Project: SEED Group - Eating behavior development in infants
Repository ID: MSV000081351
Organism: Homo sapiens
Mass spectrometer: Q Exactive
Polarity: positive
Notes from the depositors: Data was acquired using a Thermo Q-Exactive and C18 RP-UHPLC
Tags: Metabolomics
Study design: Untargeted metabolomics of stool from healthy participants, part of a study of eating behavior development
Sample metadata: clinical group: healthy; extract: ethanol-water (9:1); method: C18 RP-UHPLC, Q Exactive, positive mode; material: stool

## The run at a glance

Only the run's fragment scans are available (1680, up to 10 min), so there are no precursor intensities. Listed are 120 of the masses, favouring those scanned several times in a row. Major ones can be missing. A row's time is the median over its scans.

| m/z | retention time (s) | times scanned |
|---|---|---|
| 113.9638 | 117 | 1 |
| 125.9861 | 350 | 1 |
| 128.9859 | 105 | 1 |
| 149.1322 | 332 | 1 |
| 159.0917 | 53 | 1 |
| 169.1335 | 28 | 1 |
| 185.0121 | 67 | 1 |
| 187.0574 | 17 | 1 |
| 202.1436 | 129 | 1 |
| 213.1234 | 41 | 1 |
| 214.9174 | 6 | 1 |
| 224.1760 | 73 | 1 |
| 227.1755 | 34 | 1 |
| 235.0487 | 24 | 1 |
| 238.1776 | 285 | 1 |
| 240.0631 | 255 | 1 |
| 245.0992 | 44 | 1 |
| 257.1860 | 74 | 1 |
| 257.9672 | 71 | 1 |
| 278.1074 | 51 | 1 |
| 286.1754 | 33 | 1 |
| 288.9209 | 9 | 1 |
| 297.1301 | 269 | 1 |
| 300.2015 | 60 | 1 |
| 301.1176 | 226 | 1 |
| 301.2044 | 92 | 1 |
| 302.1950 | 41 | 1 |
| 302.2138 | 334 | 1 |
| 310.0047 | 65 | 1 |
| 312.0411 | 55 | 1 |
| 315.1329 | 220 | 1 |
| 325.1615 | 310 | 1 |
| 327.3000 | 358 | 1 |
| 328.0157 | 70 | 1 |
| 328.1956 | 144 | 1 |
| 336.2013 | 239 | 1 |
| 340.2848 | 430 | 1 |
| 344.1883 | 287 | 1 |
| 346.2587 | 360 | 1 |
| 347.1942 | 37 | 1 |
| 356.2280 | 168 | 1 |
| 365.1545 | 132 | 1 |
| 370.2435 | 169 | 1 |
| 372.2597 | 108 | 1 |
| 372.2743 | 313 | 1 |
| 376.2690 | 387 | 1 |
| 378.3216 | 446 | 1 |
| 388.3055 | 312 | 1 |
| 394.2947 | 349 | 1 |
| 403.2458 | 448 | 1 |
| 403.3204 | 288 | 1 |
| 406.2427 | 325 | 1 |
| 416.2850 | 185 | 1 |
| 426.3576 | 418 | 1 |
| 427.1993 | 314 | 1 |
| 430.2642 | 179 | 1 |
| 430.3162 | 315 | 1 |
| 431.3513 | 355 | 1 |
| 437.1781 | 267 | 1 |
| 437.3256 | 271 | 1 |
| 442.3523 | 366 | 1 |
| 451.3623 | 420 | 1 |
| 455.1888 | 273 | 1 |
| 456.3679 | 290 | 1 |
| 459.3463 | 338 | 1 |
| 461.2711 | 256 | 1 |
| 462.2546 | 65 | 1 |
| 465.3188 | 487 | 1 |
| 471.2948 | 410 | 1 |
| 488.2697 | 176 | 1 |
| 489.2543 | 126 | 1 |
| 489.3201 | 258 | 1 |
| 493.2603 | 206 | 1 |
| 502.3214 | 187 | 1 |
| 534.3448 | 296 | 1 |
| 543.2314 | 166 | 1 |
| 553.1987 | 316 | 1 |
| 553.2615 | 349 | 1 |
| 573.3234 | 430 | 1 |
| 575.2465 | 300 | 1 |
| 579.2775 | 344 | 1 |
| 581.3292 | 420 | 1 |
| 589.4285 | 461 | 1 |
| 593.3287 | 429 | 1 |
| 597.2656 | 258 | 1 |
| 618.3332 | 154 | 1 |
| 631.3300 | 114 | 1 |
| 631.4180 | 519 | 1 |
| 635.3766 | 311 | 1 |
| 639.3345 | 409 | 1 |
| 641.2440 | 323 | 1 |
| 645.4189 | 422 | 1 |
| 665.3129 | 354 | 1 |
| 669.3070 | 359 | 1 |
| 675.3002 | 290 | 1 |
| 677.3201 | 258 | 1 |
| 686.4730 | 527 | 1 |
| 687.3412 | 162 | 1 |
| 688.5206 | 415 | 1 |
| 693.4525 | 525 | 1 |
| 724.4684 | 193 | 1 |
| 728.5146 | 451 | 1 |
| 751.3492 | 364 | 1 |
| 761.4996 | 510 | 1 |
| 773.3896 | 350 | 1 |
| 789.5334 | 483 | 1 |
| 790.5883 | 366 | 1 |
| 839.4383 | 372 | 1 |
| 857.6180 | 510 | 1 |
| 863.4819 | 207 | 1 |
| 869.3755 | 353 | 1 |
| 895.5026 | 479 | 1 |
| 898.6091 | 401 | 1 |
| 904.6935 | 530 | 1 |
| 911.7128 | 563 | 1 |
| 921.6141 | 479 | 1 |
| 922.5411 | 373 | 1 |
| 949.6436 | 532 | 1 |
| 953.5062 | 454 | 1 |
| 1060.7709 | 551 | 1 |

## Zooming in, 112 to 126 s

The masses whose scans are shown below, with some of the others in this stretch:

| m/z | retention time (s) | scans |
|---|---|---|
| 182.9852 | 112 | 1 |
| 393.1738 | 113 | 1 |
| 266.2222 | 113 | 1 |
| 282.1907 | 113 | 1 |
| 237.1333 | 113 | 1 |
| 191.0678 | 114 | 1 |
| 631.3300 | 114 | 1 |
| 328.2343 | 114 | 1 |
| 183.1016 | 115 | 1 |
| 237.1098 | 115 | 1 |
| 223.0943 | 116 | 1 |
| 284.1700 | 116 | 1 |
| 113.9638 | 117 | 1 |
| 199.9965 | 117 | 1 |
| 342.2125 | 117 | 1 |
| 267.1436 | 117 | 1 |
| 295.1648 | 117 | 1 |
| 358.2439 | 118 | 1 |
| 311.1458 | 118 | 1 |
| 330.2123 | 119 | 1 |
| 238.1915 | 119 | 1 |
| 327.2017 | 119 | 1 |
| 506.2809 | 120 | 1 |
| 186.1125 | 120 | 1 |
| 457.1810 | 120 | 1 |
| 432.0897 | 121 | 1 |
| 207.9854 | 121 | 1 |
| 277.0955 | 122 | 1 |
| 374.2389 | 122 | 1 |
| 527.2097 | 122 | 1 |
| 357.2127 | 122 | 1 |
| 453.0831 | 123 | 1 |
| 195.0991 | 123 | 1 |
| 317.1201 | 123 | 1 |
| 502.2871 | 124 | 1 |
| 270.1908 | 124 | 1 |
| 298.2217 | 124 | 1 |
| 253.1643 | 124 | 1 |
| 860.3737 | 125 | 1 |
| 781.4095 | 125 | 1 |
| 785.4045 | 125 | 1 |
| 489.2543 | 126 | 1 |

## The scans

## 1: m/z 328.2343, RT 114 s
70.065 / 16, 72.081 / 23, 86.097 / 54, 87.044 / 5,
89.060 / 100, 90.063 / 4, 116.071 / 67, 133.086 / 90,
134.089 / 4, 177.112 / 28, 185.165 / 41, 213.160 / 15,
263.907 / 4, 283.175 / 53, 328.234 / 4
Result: Best ion formula, uncertain: C14H34NO7+. Confidence 0.70.
Fragment ions: 87.044 C4H7O2+ | 89.060 C4H9O2+ | 177.112 C8H17O4+ | 283.175 C12H27O7+ | 328.234 C14H34NO7+ (precursor)

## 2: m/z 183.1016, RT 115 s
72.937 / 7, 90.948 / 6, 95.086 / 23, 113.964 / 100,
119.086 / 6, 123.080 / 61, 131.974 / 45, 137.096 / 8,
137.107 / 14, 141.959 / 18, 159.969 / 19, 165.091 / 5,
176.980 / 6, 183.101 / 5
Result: Ion formula C10H15O3+; adduct and structure open. This scan alone may not settle the call. Much of the strong signal is not assigned to this ion.

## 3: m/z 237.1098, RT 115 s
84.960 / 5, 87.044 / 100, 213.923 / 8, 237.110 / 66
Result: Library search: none. No formula scored well. Fragments with one fitting formula: 87.044 C4H7O2+.

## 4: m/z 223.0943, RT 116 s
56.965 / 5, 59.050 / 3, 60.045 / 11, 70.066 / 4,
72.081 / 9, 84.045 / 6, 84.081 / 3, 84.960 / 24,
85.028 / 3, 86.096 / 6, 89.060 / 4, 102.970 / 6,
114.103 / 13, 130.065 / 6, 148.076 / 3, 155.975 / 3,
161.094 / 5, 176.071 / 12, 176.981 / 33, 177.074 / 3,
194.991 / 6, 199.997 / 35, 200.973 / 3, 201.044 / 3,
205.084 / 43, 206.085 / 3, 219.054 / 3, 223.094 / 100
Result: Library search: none. No formula scored well. Losses from the precursor: H2O to 205.084. Fragments with one fitting formula: 130.065 C9H8N+, 114.103 C5H12N3+, 89.060 C4H9O2+, 86.096 C5H12N+, 85.028 C4H5O2+, 84.081 C5H10N+, 84.045 C4H6NO+, 72.081 C4H10N+, 70.066 C4H8N+, 60.045 C2H6NO+, 59.050 C3H7O+.

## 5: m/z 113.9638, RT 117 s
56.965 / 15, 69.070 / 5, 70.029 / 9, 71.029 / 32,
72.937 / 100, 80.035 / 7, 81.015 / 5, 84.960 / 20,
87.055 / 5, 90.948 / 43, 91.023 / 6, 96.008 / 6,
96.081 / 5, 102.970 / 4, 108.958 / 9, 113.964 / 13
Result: Likely iron adduct ion: FeC2H4NO+. Confidence 0.97.

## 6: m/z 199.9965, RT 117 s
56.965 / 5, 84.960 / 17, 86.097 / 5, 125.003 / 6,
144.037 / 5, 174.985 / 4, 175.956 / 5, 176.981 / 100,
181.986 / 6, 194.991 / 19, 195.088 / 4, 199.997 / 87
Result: Likely inorganic or metal-containing ion. Confidence 0.80.

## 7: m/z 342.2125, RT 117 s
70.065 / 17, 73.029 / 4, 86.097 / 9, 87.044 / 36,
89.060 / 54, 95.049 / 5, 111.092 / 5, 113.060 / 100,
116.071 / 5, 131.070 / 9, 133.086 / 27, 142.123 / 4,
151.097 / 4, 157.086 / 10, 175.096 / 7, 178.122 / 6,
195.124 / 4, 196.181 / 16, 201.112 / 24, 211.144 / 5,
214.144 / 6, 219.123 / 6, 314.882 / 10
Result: C14H32NO8+; most likely C14H28O8 as [M+NH4]+. No structure assigned. This scan alone may not settle the call. Confidence 0.88.
Fragment ions: 73.029 C3H5O2+ | 87.044 C4H7O2+ | 89.060 C4H9O2+ | 95.049 C6H7O+ | 113.060 C6H9O2+ | 131.070 C6H11O3+ | 151.097 C6H15O4+ | 157.086 C8H13O3+ | 175.096 C8H15O4+ | 178.122 C11H16NO+ | 214.144 C11H20NO3+
Structure candidates for C14H28O8 [M+NH4]+, most likely first: 28% formylmethyl hexaethylene glycol, O=CCOCCOCCOCCOCCOCCOCCO | 4% O=C(O)CCCOCCOCCOCCOCCOCCO (in silico) | 68% not listed

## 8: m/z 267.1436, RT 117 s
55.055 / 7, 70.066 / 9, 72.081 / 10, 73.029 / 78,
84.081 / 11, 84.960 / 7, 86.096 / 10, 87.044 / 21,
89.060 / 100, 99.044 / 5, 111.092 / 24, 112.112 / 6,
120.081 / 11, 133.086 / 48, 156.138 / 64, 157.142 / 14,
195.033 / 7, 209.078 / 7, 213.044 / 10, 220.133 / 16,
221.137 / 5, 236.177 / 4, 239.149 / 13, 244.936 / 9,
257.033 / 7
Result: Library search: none. No formula scored well. Losses from the precursor: CO to 239.149. Fragments with one fitting formula: 156.138 C9H18NO+, 120.081 C8H10N+, 112.112 C7H14N+, 111.092 C6H11N2+, 89.060 C4H9O2+, 87.044 C4H7O2+, 86.096 C5H12N+, 84.081 C5H10N+, 73.029 C3H5O2+, 72.081 C4H10N+, 70.066 C4H8N+, 55.055 C4H7+. Possible markers: 89.060 (polyethylene glycol unit).

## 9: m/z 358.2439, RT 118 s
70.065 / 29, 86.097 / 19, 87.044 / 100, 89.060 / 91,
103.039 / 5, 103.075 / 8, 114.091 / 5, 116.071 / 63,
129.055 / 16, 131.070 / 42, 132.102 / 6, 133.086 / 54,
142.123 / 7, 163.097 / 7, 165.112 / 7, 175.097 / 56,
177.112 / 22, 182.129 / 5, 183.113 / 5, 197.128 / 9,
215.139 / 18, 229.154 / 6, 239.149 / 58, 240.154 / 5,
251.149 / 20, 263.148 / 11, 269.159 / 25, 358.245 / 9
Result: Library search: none. No formula scored well. Fragments with one fitting formula: 142.123 C8H16NO+, 132.102 C6H14NO2+, 131.070 C6H11O3+, 129.055 C6H9O3+, 116.071 C5H10NO2+, 114.091 C6H12NO+, 103.075 C5H11O2+, 103.039 C4H7O3+, 89.060 C4H9O2+, 87.044 C4H7O2+, 86.097 C5H12N+, 70.065 C4H8N+. Possible markers: 89.060 (polyethylene glycol unit), 86.097 (leucine or isoleucine immonium), 70.065 (proline immonium).

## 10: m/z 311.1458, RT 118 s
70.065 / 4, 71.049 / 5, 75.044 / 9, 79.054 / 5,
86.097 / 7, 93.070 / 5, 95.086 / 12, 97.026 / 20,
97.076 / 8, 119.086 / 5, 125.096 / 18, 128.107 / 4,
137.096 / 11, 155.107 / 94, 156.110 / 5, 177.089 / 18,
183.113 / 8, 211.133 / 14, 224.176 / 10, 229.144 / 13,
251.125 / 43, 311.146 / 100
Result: Best ion formula, uncertain: C14H24NaO6+. This spectrum alone may not be enough to confirm it. Confidence 0.59.
Fragment ions: 71.049 C4H7O+ | 75.044 C3H7O2+ | 79.054 C6H7+ | 93.070 C7H9+ | 95.086 C7H11+ | 97.026 C3H6NaO2+ | 119.086 C9H11+ | 125.096 C8H13O+ | 137.096 C9H13O+ | 155.107 C9H15O2+ | 177.089 C9H14NaO2+ | 211.133 C12H19O3+ | 229.144 C12H21O4+ | 251.125 C12H20NaO4+ | 311.146 C14H24NaO6+ (precursor)

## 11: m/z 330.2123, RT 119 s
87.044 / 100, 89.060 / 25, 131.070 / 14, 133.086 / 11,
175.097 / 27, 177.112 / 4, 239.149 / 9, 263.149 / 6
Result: Best ion formula, uncertain: C13H32NO8+. This ion alone may not settle the call. Confidence 0.88.
Fragment ions: 87.044 C4H7O2+ | 89.060 C4H9O2+ | 131.070 C6H11O3+ | 175.097 C8H15O4+ | 177.112 C8H17O4+ | 239.149 C10H23O6+ | 263.149 C12H23O6+

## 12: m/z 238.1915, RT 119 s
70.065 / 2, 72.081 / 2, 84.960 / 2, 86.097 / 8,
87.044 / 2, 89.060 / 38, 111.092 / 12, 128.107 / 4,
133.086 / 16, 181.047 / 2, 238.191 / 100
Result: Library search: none. No formula scored well. Fragments with one fitting formula: 128.107 C7H14NO+, 111.092 C6H11N2+, 86.097 C5H12N+. Possible markers: 86.097 (leucine or isoleucine immonium).

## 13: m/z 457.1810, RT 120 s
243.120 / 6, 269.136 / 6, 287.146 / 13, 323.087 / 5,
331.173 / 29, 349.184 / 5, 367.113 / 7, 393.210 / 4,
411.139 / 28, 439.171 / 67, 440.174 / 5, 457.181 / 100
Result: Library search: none. No formula scored well. Losses from the precursor: H2O to 439.171, C2H6O to 411.139.

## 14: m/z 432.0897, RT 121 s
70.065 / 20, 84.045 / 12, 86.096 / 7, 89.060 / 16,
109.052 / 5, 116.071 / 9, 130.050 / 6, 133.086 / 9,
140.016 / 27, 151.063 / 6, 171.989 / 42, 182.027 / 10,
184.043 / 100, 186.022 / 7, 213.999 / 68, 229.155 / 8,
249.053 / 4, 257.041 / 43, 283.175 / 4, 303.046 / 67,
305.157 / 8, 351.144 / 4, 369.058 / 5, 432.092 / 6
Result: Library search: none. Tentative formulas, best first: C16H22N3O7S2+, score 0.44. Losses from the precursor: C5H7NO3 to 303.046. Fragments with one fitting formula: 130.050 C5H8NO3+, 116.071 C5H10NO2+, 89.060 C4H9O2+, 86.096 C5H12N+, 84.045 C4H6NO+, 70.065 C4H8N+. Possible markers: 89.060 (polyethylene glycol unit), 70.065 (proline immonium).

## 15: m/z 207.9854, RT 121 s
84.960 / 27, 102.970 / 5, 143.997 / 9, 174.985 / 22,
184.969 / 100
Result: Likely inorganic or metal-containing ion. Confidence 0.80.

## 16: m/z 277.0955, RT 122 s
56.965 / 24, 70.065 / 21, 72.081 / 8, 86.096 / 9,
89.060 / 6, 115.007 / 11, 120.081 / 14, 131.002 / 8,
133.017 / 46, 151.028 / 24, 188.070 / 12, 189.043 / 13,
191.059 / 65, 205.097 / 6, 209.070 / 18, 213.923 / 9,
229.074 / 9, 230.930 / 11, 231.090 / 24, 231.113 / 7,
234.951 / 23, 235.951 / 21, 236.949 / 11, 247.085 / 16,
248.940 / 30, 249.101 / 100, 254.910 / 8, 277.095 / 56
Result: Likely calcium adduct ion: CaC10H21O6+. Confidence 0.94.

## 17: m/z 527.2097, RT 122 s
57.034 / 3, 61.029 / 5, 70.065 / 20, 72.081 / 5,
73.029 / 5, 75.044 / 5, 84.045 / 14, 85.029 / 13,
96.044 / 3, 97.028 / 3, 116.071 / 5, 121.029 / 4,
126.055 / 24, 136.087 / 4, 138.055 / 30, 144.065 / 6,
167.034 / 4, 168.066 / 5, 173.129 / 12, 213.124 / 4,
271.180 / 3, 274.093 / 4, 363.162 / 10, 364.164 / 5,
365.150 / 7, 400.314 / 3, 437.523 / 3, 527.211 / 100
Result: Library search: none. No formula scored well. Fragments with one fitting formula: 168.066 C8H10NO3+, 144.065 C6H10NO3+, 136.087 C7H10N3+, 126.055 C6H8NO2+, 116.071 C5H10NO2+, 85.029 C4H5O2+, 84.045 C4H6NO+, 75.044 C3H7O2+, 73.029 C3H5O2+, 72.081 C4H10N+, 70.065 C4H8N+, 61.029 C2H5O2+, 57.034 C3H5O+. Possible markers: 84.045 (glutamate or glutamine fragment), 70.065 (proline immonium).

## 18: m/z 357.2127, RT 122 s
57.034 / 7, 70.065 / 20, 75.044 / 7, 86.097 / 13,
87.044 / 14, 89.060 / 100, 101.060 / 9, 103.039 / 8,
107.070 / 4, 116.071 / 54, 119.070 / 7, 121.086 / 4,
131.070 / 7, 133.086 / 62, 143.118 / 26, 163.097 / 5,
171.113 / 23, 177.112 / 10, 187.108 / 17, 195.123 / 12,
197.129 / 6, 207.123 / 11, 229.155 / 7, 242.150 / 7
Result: Best ion formula, uncertain: C16H29N4O5+. Confidence 0.59.
Fragment ions: 57.034 C3H5O+ | 70.065 C4H8N+ | 75.044 C3H7O2+ | 86.097 C5H12N+ | 87.044 C4H7O2+ | 89.060 C4H9O2+ | 101.060 C5H9O2+ | 103.039 C4H7O3+ | 107.070 C4H11O3+ | 116.071 C5H10NO2+ | 119.070 C5H11O3+ | 121.086 C5H13O3+ | 131.070 C6H11O3+ | 143.118 C7H15N2O+ | 163.097 C7H15O4+ | 171.113 C8H15N2O2+ | 177.112 C8H17O4+ | 187.108 C8H15N2O3+ | 195.123 C8H19O5+ | 197.129 C10H17N2O2+ | 207.123 C9H19O5+ | 229.155 C11H21N2O3+ | 242.150 C11H20N3O3+

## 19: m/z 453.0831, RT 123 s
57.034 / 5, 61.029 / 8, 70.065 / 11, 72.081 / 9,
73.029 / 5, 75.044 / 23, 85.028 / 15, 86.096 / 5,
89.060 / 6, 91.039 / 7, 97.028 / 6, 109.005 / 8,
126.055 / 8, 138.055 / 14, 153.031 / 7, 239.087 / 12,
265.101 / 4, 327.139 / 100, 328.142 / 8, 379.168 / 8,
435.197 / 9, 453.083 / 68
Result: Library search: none. No formula scored well. Fragments with one fitting formula: 138.055 C7H8NO2+, 91.039 C3H7O3+, 89.060 C4H9O2+, 86.096 C5H12N+, 85.028 C4H5O2+, 75.044 C3H7O2+, 73.029 C3H5O2+, 72.081 C4H10N+, 70.065 C4H8N+, 61.029 C2H5O2+.

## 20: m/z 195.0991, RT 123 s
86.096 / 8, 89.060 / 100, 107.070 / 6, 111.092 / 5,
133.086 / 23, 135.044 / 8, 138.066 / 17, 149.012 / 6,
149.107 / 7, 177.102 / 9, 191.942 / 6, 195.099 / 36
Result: Best ion formula, uncertain: C9H16NaO3+. This ion alone may not settle the call. Confidence 0.78.
Fragment ions: 89.060 C4H9O2+ | 107.070 C4H11O3+ | 195.099 C9H16NaO3+ (precursor)

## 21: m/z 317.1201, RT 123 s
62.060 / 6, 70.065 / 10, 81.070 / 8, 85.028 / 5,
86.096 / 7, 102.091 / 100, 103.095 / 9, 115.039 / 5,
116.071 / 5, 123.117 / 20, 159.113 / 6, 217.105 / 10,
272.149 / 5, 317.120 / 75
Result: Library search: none. Tentative formulas, best first: C10H17N6O6+, score 0.16. Fragments with one fitting formula: 159.113 C7H15N2O2+, 123.117 C9H15+, 116.071 C5H10NO2+, 102.091 C5H12NO+, 86.096 C5H12N+, 81.070 C6H9+, 70.065 C4H8N+, 62.060 C2H8NO+.

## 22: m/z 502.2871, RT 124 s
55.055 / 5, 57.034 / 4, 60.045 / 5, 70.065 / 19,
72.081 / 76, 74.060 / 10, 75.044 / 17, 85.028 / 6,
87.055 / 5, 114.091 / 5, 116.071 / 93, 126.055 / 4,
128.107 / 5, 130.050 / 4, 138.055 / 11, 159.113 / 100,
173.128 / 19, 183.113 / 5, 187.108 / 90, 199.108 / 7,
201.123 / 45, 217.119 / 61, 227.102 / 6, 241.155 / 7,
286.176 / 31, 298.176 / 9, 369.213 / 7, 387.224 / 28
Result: [M+H]+ of C22H39N5O8; a weak lead is CC(C)C(NC(=O)C(N)CO)C(=O)NC(C(=O)NC(C(=O)N1CCCC1C(=O)O)C(C)O)C(C)C or something close to it. Confidence 0.51.
Fragment ions: 55.055 C4H7+ | 57.034 C3H5O+ | 60.045 C2H6NO+ | 70.065 C4H8N+ | 72.081 C4H10N+ | 74.060 C3H8NO+ | 75.044 C3H7O2+ | 85.028 C4H5O2+ | 87.055 C3H7N2O+ | 114.091 C6H12NO+ | 116.071 C5H10NO2+ | 126.055 C6H8NO2+ | 128.107 C7H14NO+ | 130.050 C5H8NO3+ | 138.055 C7H8NO2+ | 159.113 C7H15N2O2+ | 173.128 C8H17N2O2+ | 183.113 C9H15N2O2+ | 187.108 C8H15N2O3+ | 199.108 C9H15N2O3+ | 201.123 C9H17N2O3+ | 217.119 C9H17N2O4+ | 227.102 C10H15N2O4+ | 241.155 C12H21N2O3+ | 286.176 C13H24N3O4+ | 298.176 C14H24N3O4+ | 369.213 C17H29N4O5+ | 387.224 C17H31N4O6+
Structure candidates for C22H39N5O8 [M+H]+, most likely first: 16% CC(C)C(NC(=O)C(N)CO)C(=O)NC(C(=O)NC(C(=O)N1CCCC1C(=O)O)C(C)O)C(C)C | 84% not listed

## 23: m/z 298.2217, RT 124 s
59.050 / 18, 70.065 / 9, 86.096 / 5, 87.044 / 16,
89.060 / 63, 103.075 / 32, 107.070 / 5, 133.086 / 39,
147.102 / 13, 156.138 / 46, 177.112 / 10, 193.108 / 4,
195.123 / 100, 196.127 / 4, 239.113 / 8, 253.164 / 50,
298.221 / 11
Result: Best ion formula, uncertain: C13H32NO6+. Confidence 0.61.
Fragment ions: 59.050 C3H7O+ | 87.044 C4H7O2+ | 89.060 C4H9O2+ | 103.075 C5H11O2+ | 107.070 C4H11O3+ | 147.102 C7H15O3+ | 156.138 C9H18NO+ | 195.123 C8H19O5+ | 253.164 C11H25O6+ | 298.221 C13H32NO6+ (precursor)

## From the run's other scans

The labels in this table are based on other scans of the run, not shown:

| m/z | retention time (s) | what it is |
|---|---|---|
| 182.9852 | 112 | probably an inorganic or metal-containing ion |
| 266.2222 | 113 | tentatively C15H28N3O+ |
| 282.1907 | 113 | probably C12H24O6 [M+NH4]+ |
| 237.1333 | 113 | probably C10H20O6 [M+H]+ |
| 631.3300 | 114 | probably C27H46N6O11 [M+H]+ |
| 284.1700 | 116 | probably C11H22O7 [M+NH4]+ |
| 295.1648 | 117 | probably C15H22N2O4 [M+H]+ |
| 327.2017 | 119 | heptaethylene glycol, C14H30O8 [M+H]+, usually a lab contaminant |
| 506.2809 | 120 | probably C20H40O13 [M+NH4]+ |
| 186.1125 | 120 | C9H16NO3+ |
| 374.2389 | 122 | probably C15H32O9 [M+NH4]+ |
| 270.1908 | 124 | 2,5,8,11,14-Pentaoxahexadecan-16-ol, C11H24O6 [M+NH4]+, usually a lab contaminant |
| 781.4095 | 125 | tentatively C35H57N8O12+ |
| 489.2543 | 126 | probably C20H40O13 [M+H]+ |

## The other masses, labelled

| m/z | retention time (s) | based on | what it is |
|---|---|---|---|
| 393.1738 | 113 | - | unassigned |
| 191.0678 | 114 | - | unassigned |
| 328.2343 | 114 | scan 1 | tentatively C14H34NO7+ |
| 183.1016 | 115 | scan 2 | probably C10H15O3+ (the spectrum may be mixed) |
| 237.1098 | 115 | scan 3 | unassigned |
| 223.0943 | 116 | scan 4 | unassigned |
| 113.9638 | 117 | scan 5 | probably an iron adduct ion |
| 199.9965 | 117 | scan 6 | probably an inorganic or metal-containing ion |
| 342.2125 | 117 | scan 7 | probably C14H28O8 [M+NH4]+ |
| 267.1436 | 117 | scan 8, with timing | probably [M+H]+ of the molecule that gives 284.1700 (C11H22O7) |
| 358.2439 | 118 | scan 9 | unassigned |
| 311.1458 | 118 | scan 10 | tentatively C14H24NaO6+ |
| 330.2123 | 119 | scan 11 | tentatively C13H32NO8+ |
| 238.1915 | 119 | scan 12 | unassigned |
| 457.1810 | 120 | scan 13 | unassigned |
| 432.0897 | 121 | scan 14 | unassigned |
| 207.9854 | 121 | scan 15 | probably an inorganic or metal-containing ion |
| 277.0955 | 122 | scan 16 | probably a calcium adduct ion |
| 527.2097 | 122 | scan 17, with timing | probably [M+K]+ of the molecule that gives 489.2543 (C20H40O13) |
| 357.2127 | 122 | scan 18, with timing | tentatively C16H29N4O5+, though it may just be [M+H]+ of the molecule that gives 374.2389 (C15H32O9) |
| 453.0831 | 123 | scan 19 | unassigned |
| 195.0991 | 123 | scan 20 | tentatively C9H16NaO3+ |
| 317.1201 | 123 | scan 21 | unassigned |
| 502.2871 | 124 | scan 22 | tentatively CC(C)C(NC(=O)C(N)CO)C(=O)NC(C(=O)NC(C(=O)N1CCCC1C(=O)O)C(C)O)C(C)C or an isomer, C22H39N5O8 [M+H]+ |
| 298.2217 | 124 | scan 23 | tentatively C13H32NO6+ |
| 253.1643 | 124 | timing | probably [M+H]+ of the molecule that gives 270.1908 (2,5,8,11,14-Pentaoxahexadecan-16-ol), usually a lab contaminant |
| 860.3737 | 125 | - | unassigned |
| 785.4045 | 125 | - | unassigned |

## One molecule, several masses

- At 116 s, 2 masses probably come from one molecule, C11H22O7: 284.1700 [M+NH4]+ and 267.1436 [M+H]+.
- At 124 s, 2 masses probably come from one molecule, 2,5,8,11,14-Pentaoxahexadecan-16-ol (C11H24O6), usually a lab contaminant: 270.1908 [M+NH4]+ and 253.1643 [M+H]+.
- At 126 s, 2 masses probably come from one molecule, C20H40O13: 489.2543 [M+H]+ and 527.2097 [M+K]+.